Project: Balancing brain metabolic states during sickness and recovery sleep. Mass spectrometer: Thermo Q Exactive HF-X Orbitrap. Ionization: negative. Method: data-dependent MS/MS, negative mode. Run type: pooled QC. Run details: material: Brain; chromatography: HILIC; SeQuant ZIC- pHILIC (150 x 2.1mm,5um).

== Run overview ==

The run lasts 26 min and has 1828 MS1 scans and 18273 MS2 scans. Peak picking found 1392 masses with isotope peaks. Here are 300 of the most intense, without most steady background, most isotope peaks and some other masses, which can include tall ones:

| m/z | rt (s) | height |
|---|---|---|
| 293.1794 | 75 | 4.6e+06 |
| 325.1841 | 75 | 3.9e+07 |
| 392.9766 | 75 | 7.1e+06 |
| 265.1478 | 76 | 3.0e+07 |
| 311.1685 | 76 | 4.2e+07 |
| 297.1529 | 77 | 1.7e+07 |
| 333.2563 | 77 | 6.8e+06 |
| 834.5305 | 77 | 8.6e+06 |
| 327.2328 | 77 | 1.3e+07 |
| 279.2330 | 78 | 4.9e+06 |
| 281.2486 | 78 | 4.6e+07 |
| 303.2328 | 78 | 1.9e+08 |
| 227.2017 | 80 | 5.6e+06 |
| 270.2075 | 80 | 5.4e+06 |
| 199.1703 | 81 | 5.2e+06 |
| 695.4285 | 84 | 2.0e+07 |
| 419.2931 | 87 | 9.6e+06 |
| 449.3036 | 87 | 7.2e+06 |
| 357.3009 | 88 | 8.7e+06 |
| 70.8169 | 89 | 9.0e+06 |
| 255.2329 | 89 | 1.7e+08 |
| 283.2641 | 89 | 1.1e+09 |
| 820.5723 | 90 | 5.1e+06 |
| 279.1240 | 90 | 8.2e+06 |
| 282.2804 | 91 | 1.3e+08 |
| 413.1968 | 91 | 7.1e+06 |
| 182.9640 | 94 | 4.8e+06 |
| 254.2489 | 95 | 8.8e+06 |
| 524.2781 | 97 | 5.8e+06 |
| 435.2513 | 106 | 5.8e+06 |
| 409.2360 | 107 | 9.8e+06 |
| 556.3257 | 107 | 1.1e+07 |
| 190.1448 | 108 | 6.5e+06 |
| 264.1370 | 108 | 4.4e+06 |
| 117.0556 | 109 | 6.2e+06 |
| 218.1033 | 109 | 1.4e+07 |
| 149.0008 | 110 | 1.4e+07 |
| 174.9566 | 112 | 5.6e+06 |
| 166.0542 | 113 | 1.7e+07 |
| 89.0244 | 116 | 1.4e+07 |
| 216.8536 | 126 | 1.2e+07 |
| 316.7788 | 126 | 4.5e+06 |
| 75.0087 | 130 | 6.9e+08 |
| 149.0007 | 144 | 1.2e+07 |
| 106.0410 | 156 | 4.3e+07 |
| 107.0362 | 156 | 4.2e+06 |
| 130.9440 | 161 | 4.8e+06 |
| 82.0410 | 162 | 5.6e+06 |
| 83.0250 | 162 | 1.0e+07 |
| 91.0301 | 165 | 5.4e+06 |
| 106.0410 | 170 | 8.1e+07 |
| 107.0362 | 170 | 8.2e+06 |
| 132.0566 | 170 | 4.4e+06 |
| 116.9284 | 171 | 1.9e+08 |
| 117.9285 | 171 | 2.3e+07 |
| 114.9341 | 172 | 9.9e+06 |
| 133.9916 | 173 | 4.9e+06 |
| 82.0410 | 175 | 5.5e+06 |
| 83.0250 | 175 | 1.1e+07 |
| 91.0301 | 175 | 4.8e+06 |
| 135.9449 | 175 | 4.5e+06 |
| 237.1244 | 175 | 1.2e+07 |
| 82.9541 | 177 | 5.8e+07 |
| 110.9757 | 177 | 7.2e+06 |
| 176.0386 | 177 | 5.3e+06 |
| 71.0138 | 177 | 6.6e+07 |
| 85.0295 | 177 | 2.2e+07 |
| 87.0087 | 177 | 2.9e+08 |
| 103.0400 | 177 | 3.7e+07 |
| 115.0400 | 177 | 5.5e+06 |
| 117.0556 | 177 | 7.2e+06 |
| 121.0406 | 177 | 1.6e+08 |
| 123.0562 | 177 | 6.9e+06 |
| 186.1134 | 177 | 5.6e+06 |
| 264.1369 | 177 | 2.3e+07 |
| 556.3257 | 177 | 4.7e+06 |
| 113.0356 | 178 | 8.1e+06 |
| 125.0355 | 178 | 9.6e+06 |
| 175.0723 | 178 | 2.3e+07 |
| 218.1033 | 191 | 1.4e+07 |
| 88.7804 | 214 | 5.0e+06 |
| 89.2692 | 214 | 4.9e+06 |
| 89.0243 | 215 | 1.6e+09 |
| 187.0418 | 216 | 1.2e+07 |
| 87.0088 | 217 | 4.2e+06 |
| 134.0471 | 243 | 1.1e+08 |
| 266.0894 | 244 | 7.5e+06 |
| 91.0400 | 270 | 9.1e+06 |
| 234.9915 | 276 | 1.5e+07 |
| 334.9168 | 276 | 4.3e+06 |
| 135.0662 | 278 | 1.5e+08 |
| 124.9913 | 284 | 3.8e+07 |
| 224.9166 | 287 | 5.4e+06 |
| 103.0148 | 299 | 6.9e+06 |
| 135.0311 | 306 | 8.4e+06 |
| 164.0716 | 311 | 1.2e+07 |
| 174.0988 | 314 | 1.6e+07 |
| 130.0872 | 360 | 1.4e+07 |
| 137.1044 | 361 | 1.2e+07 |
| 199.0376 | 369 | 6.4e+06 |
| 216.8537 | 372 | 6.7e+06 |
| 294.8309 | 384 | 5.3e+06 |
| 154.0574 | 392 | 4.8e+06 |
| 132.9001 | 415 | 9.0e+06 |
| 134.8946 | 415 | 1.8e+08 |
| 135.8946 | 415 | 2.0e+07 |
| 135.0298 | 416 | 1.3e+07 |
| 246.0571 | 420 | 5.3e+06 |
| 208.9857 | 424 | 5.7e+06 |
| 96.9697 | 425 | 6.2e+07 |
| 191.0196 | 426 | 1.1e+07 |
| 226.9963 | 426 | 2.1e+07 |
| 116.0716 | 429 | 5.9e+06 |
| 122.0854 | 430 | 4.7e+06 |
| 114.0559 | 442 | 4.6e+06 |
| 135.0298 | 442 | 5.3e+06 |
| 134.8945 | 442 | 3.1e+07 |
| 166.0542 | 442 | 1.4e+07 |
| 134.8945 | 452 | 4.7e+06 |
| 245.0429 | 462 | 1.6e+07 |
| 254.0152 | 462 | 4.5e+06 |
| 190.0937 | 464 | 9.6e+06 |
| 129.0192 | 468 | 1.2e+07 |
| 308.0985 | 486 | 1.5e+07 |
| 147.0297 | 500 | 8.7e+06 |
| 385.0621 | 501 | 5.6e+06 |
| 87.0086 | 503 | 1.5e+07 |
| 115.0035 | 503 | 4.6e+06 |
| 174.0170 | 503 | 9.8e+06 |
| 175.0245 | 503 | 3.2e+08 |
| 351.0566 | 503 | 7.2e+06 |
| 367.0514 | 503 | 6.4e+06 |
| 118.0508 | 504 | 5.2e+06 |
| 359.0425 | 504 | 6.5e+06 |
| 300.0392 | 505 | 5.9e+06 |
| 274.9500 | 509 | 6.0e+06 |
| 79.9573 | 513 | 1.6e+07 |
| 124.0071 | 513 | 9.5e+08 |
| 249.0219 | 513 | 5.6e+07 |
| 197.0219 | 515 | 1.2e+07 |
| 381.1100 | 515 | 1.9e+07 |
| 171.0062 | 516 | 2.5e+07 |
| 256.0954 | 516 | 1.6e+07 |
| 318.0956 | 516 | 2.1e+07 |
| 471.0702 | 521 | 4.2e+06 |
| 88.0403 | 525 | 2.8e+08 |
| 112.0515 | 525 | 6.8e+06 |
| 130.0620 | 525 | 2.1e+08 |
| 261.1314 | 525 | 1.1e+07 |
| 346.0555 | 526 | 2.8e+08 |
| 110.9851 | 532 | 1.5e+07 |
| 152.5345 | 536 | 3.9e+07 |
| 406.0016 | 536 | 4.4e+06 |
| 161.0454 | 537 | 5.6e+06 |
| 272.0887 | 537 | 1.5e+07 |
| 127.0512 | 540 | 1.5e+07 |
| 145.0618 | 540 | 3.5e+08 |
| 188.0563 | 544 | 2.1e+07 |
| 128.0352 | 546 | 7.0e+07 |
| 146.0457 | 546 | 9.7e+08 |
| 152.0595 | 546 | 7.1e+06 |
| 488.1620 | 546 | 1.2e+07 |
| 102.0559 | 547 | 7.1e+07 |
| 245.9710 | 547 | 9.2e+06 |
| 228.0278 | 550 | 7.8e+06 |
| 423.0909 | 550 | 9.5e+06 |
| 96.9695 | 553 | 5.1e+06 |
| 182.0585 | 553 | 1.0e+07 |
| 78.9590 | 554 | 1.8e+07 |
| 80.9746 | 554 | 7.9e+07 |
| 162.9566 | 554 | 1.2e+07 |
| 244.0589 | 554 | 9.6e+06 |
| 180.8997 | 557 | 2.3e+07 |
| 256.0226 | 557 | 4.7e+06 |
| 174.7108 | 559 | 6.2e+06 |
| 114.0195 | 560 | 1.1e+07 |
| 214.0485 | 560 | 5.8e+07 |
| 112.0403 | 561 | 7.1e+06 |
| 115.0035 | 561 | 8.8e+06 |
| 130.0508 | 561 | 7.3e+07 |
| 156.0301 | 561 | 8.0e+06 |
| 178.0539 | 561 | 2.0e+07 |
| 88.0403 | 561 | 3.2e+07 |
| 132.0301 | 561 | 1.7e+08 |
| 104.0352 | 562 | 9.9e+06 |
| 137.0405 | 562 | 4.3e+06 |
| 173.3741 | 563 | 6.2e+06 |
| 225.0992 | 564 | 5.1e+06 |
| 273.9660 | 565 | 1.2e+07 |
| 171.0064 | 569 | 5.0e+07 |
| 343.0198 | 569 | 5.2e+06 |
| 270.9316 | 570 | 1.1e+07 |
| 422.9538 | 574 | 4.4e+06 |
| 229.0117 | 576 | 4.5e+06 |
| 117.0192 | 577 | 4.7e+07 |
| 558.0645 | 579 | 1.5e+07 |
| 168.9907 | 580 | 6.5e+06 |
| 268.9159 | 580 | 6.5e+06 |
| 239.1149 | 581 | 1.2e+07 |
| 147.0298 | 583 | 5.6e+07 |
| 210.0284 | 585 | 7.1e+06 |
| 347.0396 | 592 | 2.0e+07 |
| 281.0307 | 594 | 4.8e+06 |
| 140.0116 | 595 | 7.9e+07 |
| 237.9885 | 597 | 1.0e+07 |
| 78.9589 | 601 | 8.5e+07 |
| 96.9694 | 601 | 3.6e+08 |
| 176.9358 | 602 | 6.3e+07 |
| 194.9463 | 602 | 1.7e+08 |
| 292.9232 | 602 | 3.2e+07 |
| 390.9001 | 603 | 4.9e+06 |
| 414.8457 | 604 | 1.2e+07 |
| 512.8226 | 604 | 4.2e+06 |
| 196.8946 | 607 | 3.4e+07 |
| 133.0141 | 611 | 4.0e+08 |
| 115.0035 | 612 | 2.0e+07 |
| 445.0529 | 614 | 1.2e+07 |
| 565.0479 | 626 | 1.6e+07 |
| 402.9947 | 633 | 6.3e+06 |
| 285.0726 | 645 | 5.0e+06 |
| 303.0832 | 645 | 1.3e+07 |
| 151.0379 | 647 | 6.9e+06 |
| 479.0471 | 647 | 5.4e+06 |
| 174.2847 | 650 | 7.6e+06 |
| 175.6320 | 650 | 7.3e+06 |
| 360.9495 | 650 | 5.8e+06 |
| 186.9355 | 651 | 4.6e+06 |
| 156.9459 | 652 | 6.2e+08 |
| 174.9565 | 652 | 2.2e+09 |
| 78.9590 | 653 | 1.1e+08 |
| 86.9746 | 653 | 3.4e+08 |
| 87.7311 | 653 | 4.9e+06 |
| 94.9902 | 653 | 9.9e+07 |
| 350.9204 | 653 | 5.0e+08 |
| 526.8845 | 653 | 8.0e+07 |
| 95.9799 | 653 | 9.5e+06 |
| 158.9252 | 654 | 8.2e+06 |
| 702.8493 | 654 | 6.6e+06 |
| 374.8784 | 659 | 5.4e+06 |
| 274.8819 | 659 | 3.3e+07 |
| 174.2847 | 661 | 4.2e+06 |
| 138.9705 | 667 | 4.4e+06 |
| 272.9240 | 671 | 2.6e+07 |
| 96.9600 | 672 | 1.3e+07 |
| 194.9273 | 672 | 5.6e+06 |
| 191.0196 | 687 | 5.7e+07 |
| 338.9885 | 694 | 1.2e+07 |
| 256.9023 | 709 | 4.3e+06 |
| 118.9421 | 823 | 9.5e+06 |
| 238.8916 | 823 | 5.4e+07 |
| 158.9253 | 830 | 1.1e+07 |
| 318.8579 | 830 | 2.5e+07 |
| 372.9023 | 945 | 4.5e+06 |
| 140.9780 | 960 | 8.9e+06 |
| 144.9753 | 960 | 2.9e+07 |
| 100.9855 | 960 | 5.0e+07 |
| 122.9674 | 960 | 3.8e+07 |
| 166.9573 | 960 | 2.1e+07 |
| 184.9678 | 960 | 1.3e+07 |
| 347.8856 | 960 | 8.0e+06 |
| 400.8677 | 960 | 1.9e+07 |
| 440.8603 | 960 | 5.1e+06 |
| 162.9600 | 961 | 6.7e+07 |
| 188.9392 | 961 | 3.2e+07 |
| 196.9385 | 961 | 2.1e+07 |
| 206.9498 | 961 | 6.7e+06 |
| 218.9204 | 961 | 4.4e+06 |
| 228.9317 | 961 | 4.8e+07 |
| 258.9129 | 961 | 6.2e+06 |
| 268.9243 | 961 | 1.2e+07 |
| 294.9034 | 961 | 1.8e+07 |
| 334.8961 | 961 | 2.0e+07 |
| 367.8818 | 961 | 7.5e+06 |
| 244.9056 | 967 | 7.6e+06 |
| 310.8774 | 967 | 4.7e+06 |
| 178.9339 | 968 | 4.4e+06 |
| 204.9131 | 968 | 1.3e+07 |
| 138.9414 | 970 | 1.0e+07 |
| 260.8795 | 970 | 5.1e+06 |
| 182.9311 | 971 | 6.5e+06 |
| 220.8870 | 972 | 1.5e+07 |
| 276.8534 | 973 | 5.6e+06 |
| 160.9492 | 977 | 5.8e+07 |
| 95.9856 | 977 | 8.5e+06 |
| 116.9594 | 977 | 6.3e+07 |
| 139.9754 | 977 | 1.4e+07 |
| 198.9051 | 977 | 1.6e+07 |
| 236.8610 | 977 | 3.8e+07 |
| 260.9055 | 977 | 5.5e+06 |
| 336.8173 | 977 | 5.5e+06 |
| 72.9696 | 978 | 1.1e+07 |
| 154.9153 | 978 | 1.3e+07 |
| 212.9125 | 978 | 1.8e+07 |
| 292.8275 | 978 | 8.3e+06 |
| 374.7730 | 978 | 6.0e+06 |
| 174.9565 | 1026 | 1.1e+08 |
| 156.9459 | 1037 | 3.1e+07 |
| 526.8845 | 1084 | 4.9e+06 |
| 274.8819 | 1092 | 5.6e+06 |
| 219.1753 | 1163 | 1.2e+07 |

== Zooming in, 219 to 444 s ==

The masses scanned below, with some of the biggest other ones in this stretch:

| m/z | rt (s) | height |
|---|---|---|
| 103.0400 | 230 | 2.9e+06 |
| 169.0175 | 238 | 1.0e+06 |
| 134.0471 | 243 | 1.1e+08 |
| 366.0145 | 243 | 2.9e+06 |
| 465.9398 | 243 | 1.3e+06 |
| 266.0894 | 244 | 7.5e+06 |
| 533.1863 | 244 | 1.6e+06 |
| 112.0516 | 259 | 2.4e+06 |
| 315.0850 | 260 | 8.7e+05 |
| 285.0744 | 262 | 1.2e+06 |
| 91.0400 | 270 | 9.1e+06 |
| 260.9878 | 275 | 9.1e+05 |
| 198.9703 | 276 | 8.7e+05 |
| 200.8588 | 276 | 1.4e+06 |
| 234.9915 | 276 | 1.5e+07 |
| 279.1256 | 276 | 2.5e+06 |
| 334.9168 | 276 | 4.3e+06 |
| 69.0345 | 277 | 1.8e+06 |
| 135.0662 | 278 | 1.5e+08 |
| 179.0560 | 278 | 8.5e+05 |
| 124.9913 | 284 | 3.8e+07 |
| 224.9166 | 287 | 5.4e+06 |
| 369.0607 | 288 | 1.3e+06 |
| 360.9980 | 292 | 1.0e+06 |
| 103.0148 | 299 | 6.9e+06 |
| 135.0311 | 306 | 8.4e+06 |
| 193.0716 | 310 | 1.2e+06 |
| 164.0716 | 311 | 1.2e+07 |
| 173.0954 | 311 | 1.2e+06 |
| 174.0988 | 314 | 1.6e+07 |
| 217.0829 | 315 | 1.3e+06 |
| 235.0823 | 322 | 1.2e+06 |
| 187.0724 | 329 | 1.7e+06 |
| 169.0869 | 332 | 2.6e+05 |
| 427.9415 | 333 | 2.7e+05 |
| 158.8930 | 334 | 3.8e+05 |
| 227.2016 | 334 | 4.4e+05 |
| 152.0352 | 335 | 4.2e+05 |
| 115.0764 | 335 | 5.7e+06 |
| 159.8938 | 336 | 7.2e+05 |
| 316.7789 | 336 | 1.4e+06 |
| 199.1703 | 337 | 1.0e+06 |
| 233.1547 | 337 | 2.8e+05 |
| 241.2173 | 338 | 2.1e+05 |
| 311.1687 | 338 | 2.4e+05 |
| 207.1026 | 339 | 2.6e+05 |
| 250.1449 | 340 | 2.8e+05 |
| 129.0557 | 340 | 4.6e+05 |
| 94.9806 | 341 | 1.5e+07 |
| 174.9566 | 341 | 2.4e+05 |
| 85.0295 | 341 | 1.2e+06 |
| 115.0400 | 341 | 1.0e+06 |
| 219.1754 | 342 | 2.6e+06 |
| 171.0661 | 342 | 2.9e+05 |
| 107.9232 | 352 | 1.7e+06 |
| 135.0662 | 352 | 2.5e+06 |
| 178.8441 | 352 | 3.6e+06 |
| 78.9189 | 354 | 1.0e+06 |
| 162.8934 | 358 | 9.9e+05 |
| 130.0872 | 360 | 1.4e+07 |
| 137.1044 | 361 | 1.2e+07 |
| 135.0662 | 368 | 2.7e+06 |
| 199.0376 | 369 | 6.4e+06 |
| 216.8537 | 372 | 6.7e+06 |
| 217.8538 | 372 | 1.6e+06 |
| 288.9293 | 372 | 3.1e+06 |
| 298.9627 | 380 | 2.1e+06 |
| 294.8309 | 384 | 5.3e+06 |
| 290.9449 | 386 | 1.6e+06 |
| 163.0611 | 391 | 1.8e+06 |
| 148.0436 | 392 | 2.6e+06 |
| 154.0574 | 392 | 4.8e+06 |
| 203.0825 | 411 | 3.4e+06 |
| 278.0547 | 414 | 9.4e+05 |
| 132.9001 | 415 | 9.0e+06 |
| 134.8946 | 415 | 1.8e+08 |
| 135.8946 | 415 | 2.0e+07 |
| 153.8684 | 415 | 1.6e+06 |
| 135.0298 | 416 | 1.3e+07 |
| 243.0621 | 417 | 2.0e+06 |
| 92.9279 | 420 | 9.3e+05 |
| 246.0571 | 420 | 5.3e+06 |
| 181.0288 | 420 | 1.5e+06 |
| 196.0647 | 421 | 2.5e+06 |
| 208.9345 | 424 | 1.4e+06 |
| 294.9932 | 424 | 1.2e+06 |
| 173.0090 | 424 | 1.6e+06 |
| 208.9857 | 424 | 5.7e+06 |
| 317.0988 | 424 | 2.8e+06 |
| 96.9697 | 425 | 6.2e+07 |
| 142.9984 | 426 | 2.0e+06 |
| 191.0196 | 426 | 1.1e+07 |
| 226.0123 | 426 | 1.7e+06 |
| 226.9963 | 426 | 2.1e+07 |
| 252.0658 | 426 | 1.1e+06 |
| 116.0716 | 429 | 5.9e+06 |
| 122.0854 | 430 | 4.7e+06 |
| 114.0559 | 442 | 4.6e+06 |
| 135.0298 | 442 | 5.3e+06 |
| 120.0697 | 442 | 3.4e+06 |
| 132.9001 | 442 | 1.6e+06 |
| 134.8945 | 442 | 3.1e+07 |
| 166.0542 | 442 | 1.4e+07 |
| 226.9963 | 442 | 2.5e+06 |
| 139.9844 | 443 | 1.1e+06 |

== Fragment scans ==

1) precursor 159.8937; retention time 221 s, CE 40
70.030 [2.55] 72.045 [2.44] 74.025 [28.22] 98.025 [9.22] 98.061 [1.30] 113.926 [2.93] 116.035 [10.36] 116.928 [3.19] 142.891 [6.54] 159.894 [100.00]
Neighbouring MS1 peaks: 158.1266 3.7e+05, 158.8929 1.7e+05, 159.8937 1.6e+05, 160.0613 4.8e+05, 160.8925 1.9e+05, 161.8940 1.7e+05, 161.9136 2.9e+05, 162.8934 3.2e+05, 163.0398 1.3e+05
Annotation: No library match. No confident formula. The spectrum may be mixed.

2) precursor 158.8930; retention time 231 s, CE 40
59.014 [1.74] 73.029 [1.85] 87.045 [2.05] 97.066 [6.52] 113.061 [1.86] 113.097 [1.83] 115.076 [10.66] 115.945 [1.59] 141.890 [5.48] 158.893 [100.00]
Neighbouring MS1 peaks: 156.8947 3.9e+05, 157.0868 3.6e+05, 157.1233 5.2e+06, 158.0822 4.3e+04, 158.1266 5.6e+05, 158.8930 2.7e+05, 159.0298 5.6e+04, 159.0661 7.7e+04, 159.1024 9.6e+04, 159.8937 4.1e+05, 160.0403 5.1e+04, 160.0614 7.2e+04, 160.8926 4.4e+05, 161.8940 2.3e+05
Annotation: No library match. No confident formula.

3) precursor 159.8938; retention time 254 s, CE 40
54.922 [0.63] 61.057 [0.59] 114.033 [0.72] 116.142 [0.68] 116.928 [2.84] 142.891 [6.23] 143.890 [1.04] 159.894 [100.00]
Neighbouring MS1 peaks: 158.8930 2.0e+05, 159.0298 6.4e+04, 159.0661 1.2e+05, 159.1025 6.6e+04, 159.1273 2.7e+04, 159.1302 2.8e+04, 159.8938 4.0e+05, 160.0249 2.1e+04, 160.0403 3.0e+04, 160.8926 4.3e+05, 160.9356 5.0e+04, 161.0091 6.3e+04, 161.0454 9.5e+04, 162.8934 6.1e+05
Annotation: Reads as inorganic or metal-containing ion.

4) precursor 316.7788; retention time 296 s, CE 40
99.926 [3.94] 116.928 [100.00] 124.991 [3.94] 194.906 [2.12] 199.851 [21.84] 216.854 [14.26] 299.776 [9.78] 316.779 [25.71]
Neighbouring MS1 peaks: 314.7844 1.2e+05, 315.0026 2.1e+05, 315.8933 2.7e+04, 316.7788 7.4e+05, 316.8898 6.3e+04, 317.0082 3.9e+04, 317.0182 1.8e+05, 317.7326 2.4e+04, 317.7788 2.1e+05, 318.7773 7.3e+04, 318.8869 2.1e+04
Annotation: Reads as inorganic or metal-containing ion.

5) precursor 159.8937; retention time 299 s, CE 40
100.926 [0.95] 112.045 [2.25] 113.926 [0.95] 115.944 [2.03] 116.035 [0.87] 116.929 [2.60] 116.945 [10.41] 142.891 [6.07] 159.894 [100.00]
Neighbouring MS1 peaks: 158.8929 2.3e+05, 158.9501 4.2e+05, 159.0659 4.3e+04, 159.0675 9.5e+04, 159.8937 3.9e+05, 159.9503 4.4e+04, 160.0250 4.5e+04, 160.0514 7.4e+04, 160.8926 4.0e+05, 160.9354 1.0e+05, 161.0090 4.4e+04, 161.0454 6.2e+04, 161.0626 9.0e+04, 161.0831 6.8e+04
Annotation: Reads as inorganic or metal-containing ion.

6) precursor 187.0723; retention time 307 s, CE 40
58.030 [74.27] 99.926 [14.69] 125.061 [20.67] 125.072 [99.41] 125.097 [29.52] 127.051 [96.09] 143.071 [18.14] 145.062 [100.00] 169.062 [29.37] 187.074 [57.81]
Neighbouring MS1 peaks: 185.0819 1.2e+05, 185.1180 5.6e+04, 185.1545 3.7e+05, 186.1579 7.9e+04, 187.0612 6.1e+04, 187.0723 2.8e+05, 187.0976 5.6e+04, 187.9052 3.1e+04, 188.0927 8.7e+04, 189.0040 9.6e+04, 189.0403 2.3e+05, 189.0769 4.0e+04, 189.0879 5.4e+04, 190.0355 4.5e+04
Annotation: Aceglutamide, C7H12N2O4, [M-H]-, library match (level 2). SMILES N(C(C)=O)C(CCC(N)=O)C(=O)O Isomers are not excluded.
Peak assignments:
187.074 C7H11N2O4- precursor
169.062 C7H9N2O3- (H2O lost)
145.062 C5H9N2O3- (C2H2O lost)
127.051 C5H7N2O2- (C2H4O2 lost)
125.072 C6H9N2O- (CH2O3 lost)
58.030 C2H4NO-

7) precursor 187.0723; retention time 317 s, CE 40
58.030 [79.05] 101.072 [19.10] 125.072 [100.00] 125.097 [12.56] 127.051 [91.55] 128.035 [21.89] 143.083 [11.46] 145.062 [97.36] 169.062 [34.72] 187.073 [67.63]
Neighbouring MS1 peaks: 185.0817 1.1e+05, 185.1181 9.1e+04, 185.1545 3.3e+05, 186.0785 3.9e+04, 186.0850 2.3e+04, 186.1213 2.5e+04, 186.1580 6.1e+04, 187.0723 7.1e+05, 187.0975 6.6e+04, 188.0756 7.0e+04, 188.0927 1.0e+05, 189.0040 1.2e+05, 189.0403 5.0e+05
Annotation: [M-H]- of Aceglutamide (C7H12N2O4); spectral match. CC(=O)NC(CCC(N)=O)C(=O)O.
Peak assignments:
187.073 C7H11N2O4- precursor
169.062 C7H9N2O3- (H2O lost)
145.062 C5H9N2O3- (C2H2O lost)
143.083 C6H11N2O2- (CO2 lost)
128.035 C5H6NO3- (C2H5NO lost)
127.051 C5H7N2O2- (C2H4O2 lost)
125.072 C6H9N2O- (CH2O3 lost)
101.072 C4H9N2O- (C3H2O3 lost)
58.030 C2H4NO-

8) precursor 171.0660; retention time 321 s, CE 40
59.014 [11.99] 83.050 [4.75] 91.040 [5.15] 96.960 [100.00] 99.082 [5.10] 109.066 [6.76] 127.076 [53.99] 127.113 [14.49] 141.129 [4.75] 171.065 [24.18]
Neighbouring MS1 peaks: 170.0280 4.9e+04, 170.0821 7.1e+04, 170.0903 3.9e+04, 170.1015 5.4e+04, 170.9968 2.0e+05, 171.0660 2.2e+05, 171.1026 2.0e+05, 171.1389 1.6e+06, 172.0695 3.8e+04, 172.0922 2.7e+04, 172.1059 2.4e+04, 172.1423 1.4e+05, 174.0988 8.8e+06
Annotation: Ion formula C8H11O4-; adduct and structure open. The spectrum may be mixed.

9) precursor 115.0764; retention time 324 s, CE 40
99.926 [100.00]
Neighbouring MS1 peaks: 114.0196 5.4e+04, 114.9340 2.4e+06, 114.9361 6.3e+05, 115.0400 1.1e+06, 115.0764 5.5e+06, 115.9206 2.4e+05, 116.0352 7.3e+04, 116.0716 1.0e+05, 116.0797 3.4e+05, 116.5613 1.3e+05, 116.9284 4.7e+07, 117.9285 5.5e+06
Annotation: Ion formula C6H11O2-; adduct and structure open. Another ion of the same compound would help confirm this. Some main peaks are unassigned, so the spectrum may be mixed.

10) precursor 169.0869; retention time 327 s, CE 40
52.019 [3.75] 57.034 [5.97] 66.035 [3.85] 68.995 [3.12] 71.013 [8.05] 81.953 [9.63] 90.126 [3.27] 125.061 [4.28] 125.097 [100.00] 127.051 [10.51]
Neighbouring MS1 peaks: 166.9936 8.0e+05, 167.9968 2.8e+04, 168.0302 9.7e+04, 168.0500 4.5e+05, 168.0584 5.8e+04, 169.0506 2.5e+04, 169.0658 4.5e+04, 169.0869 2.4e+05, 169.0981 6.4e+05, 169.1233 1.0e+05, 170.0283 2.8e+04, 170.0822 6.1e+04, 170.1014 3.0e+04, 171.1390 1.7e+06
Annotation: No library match. Ranked ion formulas (unconfirmed): C9H13O3- 0.82. Top candidate: [M-H]- of C9H14O3. If C9H13O3-: fragments: 125.097 C8H13O-, 125.061 C7H9O2-, 71.013 C3H3O2-, 57.034 C3H5O-. Mass differences fit CO2 to 125.097. The spectrum may be mixed.

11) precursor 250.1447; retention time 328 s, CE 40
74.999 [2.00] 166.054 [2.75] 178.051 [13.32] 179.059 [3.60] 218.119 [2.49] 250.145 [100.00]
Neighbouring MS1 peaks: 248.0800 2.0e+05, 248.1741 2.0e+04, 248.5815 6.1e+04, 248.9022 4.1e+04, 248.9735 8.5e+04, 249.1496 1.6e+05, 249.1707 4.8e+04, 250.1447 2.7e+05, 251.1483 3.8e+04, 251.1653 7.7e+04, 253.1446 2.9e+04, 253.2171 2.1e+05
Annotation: C14H20NO3-; most likely C14H21NO3 as [M-H]-. No structure assigned.
Peak assignments:
250.145 C14H20NO3- precursor
218.119 C13H16NO2- (CH4O lost)
179.059 C9H9NO3-•
178.051 C9H8NO3- (C5H12 lost)

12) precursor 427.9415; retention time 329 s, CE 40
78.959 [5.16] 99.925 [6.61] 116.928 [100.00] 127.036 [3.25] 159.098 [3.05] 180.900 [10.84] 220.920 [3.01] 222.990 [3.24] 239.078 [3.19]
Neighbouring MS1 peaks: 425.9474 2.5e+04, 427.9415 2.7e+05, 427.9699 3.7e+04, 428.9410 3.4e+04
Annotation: Reads as inorganic or metal-containing ion.

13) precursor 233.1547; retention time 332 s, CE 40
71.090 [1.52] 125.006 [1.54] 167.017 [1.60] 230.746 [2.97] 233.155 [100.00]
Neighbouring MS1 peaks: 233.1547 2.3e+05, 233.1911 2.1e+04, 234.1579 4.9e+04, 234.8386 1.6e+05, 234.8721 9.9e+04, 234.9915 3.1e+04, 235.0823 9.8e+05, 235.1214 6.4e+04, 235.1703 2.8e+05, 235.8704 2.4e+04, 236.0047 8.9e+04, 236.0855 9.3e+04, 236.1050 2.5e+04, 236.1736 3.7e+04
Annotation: Ion formula probably C15H21O2-.

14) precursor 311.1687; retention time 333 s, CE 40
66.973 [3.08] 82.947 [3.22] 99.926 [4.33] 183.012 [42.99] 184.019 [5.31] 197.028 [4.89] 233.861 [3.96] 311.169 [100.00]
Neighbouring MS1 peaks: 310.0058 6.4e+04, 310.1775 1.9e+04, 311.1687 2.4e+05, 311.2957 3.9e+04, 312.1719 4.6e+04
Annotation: C17H27O3S-; most likely C17H28O3S as [M-H]-. No structure assigned. Likely class: Benzene and substituted derivatives.
Peak assignments:
311.169 C17H27O3S- precursor
197.028 C9H9O3S-
184.019 C8H8O3S-•
183.012 C8H7O3S-
Possible structures for C17H28O3S [M-H]- (probability):
4-undecan-3-ylbenzenesulfonic acid, CCCCCCCCC(CC)c1ccc(S(=O)(=O)O)cc1, p=0.13
4-undecan-6-ylbenzenesulfonic acid, CCCCCC(CCCCC)c1ccc(S(=O)(=O)O)cc1, p=0.11
C11-LAS, CCCCCCC(CCCC)c1ccc(S(=O)(=O)O)cc1, p=0.07
4-undecan-2-ylbenzenesulfonic acid, CCCCCCCCCC(C)c1ccc(S(=O)(=O)O)cc1, p=0.07
other, p=0.62

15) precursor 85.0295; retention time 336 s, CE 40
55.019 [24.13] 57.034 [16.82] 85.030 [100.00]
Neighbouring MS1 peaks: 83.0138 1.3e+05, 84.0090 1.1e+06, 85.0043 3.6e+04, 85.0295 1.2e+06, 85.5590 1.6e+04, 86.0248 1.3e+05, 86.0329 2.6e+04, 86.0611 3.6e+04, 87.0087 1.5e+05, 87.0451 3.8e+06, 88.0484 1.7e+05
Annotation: C4H5O2-; most likely C4H6O2 as [M-H]-. No structure assigned.
Peak assignments:
85.030 C4H5O2- precursor
57.034 C3H5O- (CO lost)
55.019 C3H3O- (CH2O lost)
Possible structures for C4H6O2 [M-H]- (probability):
Methacrylic acid, C=C(C)C(=O)O, p=0.09
1,4-Butynediol, OCC#CCO, p=0.09
Crotonic acid, CC=CC(=O)O, p=0.09
buta-2,3-diene-1,2-diol, C=C=C(O)CO, p=0.07
Cyclopropane carboxylic acid, O=C(O)C1CC1, p=0.05
other, p=0.61

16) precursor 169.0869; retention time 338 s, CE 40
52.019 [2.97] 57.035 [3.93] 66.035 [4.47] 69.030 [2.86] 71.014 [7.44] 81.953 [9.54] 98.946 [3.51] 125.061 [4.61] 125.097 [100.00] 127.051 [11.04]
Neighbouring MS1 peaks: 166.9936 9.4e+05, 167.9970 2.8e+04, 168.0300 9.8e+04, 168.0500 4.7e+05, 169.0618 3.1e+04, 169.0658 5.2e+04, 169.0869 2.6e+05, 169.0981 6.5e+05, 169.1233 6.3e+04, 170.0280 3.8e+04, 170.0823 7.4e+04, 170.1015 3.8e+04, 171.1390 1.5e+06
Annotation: C9H13O3-; most likely C9H14O3 as [M-H]-. No structure assigned.
Peak assignments:
125.097 C8H13O- (CO2 lost)
125.061 C7H9O2- (C2H4O lost)
71.014 C3H3O2- (C6H10O lost)
Possible structures for C9H14O3 [M-H]- (probability):
CC(=O)C1CC(C(=O)O)C1(C)C, p=0.07
2,2-dimethyl-4-oxocyclohexane-1-carboxylic acid, CC1(C)CC(=O)CCC1C(=O)O, p=0.07
3,3-dimethyl-4-oxocyclohexane-1-carboxylic acid, CC1(C)CC(C(=O)O)CCC1=O, p=0.05
2,2-dimethyl-5-oxocyclohexane-1-carboxylic acid, CC1(C)CCC(=O)CC1C(=O)O, p=0.04
1-methyl-2-oxabicyclo[2.2.2]octane-3-carboxylic acid, CC12CCC(CC1)C(C(=O)O)O2, p=0.03
other, p=0.74

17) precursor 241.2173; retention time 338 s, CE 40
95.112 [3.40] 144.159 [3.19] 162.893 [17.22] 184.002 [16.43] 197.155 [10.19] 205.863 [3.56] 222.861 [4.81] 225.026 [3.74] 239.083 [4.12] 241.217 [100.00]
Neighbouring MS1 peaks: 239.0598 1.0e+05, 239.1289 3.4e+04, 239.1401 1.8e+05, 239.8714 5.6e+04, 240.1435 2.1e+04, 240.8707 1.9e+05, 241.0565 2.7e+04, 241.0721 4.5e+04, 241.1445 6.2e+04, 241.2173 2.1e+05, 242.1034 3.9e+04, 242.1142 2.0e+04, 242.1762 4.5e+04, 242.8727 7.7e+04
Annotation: C15H29O2-; most likely C15H30O2 as [M-H]-. No structure assigned. The spectrum may be mixed.

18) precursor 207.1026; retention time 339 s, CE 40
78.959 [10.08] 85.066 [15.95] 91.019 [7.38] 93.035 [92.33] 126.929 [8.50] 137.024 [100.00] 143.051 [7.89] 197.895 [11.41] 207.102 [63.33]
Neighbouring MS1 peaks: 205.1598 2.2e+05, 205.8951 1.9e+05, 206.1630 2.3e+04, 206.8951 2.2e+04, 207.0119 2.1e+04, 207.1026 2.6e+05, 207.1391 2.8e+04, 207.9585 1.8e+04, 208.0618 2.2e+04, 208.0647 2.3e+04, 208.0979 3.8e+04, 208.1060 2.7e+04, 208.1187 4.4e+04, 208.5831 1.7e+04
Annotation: C12H15O3-; most likely C12H16O3 as [M-H]-. No structure assigned.
Peak assignments:
207.102 C12H15O3- precursor
143.051 C10H7O-
137.024 C7H5O3- (C5H10 lost)
93.035 C6H5O-
85.066 C5H9O-
Possible structures for C12H16O3 [M-H]- (probability):
Isoamyl salicylate, CC(C)CCOC(=O)c1ccccc1O, p=0.32
Amyl salicylate, CCCCCOC(=O)c1ccccc1O, p=0.21
2-methylbutyl 2-hydroxybenzoate, CCC(C)COC(=O)c1ccccc1O, p=0.04
other, p=0.43

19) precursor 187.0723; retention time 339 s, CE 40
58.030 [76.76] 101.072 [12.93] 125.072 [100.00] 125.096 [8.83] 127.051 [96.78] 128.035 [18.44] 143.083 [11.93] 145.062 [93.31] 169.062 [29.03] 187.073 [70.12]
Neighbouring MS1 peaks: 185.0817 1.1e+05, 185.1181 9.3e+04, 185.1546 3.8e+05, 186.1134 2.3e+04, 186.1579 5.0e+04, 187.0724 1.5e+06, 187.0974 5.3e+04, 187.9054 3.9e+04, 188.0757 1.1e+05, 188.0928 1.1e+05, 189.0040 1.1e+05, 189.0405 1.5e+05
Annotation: Level 2: Aceglutamide | C7H12N2O4 | [M-H]- | CC(=O)NC(CCC(N)=O)C(=O)O.
Peak assignments:
187.073 C7H11N2O4- precursor
169.062 C7H9N2O3- (H2O lost)
145.062 C5H9N2O3- (C2H2O lost)
143.083 C6H11N2O2- (CO2 lost)
128.035 C5H6NO3- (C2H5NO lost)
127.051 C5H7N2O2- (C2H4O2 lost)
125.072 C6H9N2O- (CH2O3 lost)
101.072 C4H9N2O- (C3H2O3 lost)
58.030 C2H4NO-

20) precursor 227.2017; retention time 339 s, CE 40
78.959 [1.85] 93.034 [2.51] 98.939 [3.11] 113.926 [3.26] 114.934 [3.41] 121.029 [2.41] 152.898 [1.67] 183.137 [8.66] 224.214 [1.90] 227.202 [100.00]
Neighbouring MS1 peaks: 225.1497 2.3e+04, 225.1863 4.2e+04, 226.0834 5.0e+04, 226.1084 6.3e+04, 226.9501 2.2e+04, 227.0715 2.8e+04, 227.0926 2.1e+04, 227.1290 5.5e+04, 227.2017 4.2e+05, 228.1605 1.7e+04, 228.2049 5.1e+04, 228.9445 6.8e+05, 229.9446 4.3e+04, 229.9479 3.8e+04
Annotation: Ion formula C14H27O2-; adduct and structure open. This scan alone may not settle the call.

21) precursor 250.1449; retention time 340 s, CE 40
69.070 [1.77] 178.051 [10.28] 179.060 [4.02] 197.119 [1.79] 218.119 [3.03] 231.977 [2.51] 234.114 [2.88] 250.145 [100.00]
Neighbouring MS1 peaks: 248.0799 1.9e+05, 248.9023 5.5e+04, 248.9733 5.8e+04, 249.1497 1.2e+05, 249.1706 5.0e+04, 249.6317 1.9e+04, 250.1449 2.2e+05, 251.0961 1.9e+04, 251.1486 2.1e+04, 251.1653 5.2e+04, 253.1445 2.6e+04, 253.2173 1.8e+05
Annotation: C14H20NO3-; most likely C14H21NO3 as [M-H]-. No structure assigned.
Peak assignments:
250.145 C14H20NO3- precursor
234.114 C13H16NO3- (CH4 lost)
218.119 C13H16NO2- (CH4O lost)
179.060 C9H9NO3-•
178.051 C9H8NO3- (C5H12 lost)
69.070 C5H9-

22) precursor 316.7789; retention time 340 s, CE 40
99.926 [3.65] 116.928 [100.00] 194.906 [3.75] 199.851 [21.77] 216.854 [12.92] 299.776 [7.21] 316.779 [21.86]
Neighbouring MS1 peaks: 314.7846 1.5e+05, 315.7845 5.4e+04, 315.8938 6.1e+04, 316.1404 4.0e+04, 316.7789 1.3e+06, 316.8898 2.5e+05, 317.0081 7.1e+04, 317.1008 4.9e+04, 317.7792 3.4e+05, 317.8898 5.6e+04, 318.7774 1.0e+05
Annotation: Reads as inorganic or metal-containing ion.

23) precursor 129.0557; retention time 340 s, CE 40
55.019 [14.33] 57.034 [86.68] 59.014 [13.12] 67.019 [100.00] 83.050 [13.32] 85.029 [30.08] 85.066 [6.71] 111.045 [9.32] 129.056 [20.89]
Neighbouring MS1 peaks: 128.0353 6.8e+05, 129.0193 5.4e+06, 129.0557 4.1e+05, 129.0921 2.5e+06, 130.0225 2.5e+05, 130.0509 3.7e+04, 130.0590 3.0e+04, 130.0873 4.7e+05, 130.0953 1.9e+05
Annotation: Ion formula C6H9O3-; adduct and structure open.
Peak assignments:
129.056 C6H9O3- precursor
111.045 C6H7O2- (H2O lost)
85.066 C5H9O- (CO2 lost)
85.029 C4H5O2- (C2H4O lost)
83.050 C5H7O- (CH2O2 lost)
67.019 C4H3O- (C2H6O2 lost)
59.014 C2H3O2- (C4H6O lost)
57.034 C3H5O- (C3H4O2 lost)
55.019 C3H3O- (C3H6O2 lost)

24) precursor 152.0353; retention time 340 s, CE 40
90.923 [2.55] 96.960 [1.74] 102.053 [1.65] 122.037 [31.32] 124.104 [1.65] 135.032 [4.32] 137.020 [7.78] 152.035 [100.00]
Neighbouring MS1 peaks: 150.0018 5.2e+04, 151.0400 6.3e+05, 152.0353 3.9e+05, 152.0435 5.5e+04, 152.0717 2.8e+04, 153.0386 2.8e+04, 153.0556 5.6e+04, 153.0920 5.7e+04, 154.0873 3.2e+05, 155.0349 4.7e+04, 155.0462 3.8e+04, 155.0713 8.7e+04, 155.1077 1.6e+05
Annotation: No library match. Ranked ion formulas (unconfirmed): C7H6NO3- 0.90. Top candidate: [M-H]- of C7H7NO3.

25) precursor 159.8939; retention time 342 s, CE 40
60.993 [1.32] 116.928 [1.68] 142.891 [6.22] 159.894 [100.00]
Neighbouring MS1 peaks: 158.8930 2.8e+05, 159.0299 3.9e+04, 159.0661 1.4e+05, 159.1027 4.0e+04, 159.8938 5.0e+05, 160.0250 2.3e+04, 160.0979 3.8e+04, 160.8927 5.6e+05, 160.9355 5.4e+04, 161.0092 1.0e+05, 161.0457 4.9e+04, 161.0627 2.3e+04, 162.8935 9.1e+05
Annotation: Reads as inorganic or metal-containing ion. This scan alone may not settle the call.

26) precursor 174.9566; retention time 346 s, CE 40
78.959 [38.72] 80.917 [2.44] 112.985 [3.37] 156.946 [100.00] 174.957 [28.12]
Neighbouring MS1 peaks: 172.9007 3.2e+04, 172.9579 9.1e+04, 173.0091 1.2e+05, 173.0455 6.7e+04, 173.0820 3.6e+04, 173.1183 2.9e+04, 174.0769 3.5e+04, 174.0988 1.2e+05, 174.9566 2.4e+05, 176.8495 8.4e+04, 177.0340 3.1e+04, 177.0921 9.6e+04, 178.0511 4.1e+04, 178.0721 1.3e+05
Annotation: CH5O6P2-; most likely CH6O6P2 as [M-H]-. No structure assigned.
Peak assignments:
174.957 CH5O6P2- precursor
156.946 CH3O5P2- (H2O lost)
78.959 O3P- (CH5O3P lost)
Possible structures for CH6O6P2 [M-H]- (probability):
Medronic acid, O=P(O)(O)CP(=O)(O)O, p=0.50
[hydroxy(hydroxymethyl)phosphoryl]phosphonic acid, O=P(O)(O)P(=O)(O)CO, p=0.05
other, p=0.45

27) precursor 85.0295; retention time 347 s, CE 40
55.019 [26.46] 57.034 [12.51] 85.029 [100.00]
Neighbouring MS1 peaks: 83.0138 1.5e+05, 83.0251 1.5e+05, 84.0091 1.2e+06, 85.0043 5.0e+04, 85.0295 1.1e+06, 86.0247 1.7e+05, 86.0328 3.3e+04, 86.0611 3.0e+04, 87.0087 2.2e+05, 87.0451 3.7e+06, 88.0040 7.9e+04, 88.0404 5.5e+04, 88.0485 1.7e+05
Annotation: C4H5O2-; most likely C4H6O2 as [M-H]-. No structure assigned. This scan alone may not settle the call.
Peak assignments:
85.029 C4H5O2- precursor
57.034 C3H5O- (CO lost)
55.019 C3H3O- (CH2O lost)
Possible structures for C4H6O2 [M-H]- (probability):
Methacrylic acid, C=C(C)C(=O)O, p=0.37
Cyclopropane carboxylic acid, O=C(O)C1CC1, p=0.06
1-(oxiran-2-yl)ethenol, C=C(O)C1CO1, p=0.04
other, p=0.53

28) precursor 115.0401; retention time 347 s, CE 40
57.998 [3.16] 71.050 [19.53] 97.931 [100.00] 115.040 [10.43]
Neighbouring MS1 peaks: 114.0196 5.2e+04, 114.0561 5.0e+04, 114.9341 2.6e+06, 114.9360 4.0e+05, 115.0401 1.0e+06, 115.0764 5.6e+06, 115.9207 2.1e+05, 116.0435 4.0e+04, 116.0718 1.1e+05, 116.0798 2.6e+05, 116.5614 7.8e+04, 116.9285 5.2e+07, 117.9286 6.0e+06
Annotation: C5H7O3-; most likely C5H8O3 as [M-H]-. No structure assigned. The spectrum may be mixed.

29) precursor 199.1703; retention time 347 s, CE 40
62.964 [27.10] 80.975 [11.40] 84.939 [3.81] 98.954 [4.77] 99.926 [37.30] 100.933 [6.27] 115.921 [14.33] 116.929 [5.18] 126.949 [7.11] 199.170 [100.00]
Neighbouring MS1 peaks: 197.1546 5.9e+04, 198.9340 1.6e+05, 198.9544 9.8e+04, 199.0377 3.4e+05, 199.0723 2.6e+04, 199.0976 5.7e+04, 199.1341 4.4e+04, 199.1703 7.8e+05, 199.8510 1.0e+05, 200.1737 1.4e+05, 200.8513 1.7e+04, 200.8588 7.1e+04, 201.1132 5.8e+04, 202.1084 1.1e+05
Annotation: Ion formula C12H23O2-; adduct and structure open.

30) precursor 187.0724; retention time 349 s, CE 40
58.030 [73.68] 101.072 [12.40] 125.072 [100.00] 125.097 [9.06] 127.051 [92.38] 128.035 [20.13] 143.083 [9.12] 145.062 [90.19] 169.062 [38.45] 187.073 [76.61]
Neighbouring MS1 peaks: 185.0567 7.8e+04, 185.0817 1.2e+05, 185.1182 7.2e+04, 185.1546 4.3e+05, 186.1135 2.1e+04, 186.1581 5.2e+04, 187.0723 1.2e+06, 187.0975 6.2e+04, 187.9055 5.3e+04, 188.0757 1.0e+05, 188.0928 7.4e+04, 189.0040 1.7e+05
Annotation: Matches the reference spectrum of Aceglutamide. Formula C7H12N2O4, ion [M-H]-, structure CC(=O)NC(CCC(N)=O)C(=O)O.
Peak assignments:
187.073 C7H11N2O4- precursor
169.062 C7H9N2O3- (H2O lost)
145.062 C5H9N2O3- (C2H2O lost)
143.083 C6H11N2O2- (CO2 lost)
128.035 C5H6NO3- (C2H5NO lost)
127.051 C5H7N2O2- (C2H4O2 lost)
125.072 C6H9N2O- (CH2O3 lost)
101.072 C4H9N2O- (C3H2O3 lost)
58.030 C2H4NO-

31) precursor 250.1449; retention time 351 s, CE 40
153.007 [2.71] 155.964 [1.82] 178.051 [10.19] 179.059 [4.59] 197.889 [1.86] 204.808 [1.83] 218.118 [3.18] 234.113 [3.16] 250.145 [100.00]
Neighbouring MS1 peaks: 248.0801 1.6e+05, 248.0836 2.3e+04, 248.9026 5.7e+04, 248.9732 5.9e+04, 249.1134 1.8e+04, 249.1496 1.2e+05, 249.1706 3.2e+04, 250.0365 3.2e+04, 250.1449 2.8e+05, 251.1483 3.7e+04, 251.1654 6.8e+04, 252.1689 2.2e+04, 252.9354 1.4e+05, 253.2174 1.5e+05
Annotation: C14H20NO3-; most likely C14H21NO3 as [M-H]-. No structure assigned.
Peak assignments:
250.145 C14H20NO3- precursor
234.113 C13H16NO3- (CH4 lost)
218.118 C13H16NO2- (CH4O lost)
179.059 C9H9NO3-•
178.051 C9H8NO3- (C5H12 lost)

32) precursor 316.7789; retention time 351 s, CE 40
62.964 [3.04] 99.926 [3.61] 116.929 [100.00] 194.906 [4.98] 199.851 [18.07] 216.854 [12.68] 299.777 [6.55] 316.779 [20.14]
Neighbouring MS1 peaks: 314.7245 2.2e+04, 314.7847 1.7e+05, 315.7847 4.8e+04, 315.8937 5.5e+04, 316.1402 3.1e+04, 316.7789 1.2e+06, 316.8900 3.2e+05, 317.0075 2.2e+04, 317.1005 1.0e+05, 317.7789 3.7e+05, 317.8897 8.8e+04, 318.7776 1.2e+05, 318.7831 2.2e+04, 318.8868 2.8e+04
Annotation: Reads as inorganic or metal-containing ion.

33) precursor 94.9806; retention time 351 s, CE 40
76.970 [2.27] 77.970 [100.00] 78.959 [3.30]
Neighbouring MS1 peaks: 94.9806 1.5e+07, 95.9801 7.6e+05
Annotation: Ion formula probably CH3O3S-. This spectrum alone may not be enough to confirm it. Some main peaks are unassigned, so the spectrum may be mixed.

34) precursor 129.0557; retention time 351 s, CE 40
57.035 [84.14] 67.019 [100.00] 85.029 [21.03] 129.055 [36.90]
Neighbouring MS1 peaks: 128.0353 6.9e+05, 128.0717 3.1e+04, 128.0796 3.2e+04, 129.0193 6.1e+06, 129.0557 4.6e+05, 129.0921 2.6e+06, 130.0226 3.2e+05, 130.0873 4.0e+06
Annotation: Ion formula C6H9O3-; adduct and structure open.
Peak assignments:
129.055 C6H9O3- precursor
85.029 C4H5O2- (C2H4O lost)
67.019 C4H3O- (C2H6O2 lost)
57.035 C3H5O- (C3H4O2 lost)

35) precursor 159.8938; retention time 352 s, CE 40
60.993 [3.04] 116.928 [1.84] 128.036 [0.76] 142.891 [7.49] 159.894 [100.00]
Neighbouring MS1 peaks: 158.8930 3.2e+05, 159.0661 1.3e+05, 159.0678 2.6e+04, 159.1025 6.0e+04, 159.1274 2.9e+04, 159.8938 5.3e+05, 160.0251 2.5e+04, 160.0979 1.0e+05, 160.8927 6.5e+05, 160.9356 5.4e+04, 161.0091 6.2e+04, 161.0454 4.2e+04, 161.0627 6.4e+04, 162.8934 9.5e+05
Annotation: Reads as inorganic or metal-containing ion. This scan alone may not settle the call.

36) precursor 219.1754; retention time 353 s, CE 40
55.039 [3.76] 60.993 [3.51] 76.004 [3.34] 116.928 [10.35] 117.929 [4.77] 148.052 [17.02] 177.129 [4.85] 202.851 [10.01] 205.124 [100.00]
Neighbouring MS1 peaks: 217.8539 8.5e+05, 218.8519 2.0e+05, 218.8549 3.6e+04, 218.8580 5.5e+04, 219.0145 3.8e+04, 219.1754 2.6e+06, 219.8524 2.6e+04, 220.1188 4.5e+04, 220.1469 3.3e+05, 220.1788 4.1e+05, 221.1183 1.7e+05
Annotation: Ion formula probably C15H23O-. Some main peaks are unassigned, so the spectrum may be mixed.

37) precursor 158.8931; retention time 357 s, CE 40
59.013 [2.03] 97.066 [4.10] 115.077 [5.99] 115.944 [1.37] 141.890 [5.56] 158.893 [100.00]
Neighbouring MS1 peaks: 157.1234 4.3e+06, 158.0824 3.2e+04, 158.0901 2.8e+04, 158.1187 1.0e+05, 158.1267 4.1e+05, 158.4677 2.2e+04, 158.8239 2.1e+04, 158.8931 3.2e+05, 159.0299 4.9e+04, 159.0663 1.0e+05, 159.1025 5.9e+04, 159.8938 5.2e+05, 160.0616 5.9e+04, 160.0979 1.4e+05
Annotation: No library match. No confident formula.

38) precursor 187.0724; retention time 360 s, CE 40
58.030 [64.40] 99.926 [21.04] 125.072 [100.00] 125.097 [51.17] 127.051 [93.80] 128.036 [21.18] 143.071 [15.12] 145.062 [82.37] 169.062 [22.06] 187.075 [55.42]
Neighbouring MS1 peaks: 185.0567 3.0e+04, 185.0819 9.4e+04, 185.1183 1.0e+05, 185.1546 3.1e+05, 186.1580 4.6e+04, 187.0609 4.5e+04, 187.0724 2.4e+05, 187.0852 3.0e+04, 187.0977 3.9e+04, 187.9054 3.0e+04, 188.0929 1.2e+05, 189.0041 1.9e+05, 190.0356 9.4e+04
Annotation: [M-H]- of C7H12N2O4. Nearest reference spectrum Aceglutamide, CC(=O)NC(CCC(N)=O)C(=O)O; the fit is partial, so an isomer is as likely.
Peak assignments:
169.062 C7H9N2O3- (H2O lost)
145.062 C5H9N2O3- (C2H2O lost)
128.036 C5H6NO3- (C2H5NO lost)
127.051 C5H7N2O2- (C2H4O2 lost)
125.072 C6H9N2O- (CH2O3 lost)
58.030 C2H4NO-

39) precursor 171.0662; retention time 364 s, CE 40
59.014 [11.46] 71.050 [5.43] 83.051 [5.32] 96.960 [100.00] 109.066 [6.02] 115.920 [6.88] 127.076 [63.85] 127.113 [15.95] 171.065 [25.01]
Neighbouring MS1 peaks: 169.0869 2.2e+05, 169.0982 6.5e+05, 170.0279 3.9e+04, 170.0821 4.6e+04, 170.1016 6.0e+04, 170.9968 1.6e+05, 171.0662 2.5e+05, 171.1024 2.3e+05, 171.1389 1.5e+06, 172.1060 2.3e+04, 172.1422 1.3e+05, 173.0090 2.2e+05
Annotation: Ion formula C8H11O4-; adduct and structure open. The spectrum may be mixed.

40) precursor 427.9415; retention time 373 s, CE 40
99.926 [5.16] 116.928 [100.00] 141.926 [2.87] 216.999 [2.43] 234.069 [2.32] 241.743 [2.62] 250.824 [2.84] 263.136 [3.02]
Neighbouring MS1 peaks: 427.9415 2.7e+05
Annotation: Reads as inorganic or metal-containing ion.

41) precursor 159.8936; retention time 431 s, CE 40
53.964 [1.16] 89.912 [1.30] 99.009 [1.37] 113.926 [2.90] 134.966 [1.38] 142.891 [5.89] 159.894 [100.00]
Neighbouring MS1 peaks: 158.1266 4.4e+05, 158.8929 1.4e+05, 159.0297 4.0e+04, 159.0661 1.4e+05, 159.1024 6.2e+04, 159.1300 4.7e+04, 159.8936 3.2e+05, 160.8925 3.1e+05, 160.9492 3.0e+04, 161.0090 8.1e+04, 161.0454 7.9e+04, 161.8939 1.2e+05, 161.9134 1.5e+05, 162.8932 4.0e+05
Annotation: Reads as inorganic or metal-containing ion.

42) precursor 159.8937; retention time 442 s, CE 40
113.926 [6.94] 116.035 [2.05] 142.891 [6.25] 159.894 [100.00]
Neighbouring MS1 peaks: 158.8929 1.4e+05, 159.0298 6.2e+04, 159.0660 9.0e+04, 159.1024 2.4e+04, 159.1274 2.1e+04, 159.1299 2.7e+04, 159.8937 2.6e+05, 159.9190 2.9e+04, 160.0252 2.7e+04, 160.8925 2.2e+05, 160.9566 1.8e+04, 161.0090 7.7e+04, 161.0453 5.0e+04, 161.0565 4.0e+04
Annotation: Reads as inorganic or metal-containing ion.

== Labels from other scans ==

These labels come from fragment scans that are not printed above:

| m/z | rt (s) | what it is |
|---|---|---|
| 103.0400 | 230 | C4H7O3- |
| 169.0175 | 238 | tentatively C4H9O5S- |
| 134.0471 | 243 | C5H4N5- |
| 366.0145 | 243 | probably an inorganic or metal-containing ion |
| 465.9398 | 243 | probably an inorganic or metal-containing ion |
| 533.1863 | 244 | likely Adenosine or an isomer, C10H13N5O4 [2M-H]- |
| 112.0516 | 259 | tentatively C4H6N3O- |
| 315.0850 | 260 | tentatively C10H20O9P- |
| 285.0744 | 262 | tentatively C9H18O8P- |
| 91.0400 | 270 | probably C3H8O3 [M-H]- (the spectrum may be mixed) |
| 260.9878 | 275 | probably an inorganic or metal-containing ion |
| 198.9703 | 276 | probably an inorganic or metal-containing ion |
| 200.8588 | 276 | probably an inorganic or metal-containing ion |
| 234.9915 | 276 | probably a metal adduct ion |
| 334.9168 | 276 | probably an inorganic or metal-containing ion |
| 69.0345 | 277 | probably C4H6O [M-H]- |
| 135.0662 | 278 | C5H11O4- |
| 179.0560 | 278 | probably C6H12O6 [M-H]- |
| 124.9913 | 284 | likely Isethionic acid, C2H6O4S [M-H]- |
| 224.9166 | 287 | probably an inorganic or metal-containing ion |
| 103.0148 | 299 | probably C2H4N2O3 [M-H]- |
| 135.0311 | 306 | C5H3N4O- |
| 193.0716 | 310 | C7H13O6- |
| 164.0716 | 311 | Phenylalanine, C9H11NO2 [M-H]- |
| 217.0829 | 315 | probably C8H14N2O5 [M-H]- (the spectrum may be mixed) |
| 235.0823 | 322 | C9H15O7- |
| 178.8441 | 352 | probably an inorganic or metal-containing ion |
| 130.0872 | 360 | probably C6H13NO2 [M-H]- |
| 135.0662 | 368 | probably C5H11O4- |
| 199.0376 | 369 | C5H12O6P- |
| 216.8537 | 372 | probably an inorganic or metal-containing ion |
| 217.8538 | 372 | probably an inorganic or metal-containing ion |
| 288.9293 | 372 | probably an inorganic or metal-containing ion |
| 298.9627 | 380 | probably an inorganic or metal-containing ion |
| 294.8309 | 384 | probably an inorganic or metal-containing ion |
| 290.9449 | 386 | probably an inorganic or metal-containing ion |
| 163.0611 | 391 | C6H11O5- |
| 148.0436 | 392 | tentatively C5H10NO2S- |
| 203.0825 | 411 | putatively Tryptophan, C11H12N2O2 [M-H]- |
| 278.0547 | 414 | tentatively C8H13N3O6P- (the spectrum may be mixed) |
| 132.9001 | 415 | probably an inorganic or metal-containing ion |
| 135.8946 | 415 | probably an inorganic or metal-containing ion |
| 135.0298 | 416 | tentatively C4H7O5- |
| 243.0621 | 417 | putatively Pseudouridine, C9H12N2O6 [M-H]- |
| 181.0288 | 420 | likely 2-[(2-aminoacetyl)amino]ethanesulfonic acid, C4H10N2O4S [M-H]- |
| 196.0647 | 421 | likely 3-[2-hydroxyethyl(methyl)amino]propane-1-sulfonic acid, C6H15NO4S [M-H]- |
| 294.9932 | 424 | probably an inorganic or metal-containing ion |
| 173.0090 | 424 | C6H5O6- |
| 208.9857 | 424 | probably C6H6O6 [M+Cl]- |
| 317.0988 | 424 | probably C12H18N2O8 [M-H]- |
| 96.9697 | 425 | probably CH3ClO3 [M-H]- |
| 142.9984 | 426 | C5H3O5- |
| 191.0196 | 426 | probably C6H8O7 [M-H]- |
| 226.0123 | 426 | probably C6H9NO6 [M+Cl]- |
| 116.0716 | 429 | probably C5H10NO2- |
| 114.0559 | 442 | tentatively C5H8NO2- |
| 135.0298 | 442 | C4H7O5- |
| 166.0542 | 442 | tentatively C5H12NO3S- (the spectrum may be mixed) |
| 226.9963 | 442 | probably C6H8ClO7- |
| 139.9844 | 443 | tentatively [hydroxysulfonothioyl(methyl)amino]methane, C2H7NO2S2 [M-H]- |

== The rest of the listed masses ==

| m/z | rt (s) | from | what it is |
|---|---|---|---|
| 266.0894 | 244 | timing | probably [M-H]- of the molecule that gives 533.1863 (likely Adenosine or an isomer) |
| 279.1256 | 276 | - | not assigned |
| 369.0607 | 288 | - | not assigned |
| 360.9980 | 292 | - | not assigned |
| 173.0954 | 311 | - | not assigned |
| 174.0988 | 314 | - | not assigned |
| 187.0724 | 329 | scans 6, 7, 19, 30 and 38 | putatively Aceglutamide, C7H12N2O4 [M-H]- |
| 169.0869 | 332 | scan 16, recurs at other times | probably C9H14O3 [M-H]- (perhaps background, or a peak's tail) |
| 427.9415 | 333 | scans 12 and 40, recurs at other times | probably an inorganic or metal-containing ion (perhaps background, or a peak's tail) |
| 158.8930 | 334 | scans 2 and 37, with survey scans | probably an isotope peak of 156.8947 |
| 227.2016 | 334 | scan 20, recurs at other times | probably C14H27O2- (perhaps background, or a peak's tail) |
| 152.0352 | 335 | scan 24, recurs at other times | not assigned (perhaps background, or a peak's tail) |
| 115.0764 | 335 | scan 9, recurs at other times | probably C6H11O2- (the spectrum may be mixed) (perhaps background, or a peak's tail) |
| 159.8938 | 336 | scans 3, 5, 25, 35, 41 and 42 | probably an inorganic or metal-containing ion |
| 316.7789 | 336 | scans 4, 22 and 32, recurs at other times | probably an inorganic or metal-containing ion (perhaps background, or a peak's tail) |
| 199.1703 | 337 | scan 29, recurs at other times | probably C12H23O2- (perhaps background, or a peak's tail) |
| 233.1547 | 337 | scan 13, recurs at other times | tentatively C15H21O2- (perhaps background, or a peak's tail) |
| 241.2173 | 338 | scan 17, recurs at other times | probably C15H30O2 [M-H]- (the spectrum may be mixed) (perhaps background, or a peak's tail) |
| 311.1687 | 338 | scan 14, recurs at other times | probably C17H28O3S [M-H]- (perhaps background, or a peak's tail) |
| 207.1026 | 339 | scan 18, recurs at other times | probably C12H16O3 [M-H]- (perhaps background, or a peak's tail) |
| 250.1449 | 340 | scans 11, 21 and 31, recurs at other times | probably C14H21NO3 [M-H]- (perhaps background, or a peak's tail) |
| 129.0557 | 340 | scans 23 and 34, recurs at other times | C6H9O3- (perhaps background, or a peak's tail) |
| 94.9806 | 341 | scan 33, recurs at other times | tentatively CH3O3S- (the spectrum may be mixed) (perhaps background, or a peak's tail) |
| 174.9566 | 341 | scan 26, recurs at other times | probably CH6O6P2 [M-H]- (perhaps background, or a peak's tail) |
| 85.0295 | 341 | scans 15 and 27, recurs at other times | probably C4H6O2 [M-H]- (perhaps background, or a peak's tail) |
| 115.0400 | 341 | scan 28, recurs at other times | probably C5H8O3 [M-H]- (the spectrum may be mixed) (perhaps background, or a peak's tail) |
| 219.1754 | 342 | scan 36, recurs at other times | tentatively C15H23O- (the spectrum may be mixed) (perhaps background, or a peak's tail) |
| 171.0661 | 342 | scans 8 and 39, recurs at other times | probably C8H11O4- (the spectrum may be mixed) (perhaps background, or a peak's tail) |
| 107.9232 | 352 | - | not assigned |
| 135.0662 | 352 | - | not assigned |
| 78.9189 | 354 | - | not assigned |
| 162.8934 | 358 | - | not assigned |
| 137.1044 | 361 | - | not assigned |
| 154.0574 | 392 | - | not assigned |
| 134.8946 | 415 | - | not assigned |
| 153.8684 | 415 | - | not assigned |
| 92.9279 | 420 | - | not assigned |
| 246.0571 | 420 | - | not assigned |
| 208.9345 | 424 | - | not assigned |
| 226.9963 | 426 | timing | probably [M+Cl]- of the molecule that gives 191.0196 (C6H8O7) |
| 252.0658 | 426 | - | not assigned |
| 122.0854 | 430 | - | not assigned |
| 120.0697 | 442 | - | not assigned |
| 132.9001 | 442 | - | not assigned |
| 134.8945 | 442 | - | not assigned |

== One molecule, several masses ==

- At 244 s, 2 masses probably come from one molecule, likely Adenosine or an isomer (C10H13N5O4): 533.1863 [2M-H]- and 266.0894 [M-H]-.
- At 426 s, 2 masses probably come from one molecule, C6H8O7: 191.0196 [M-H]- and 226.9963 [M+Cl]-.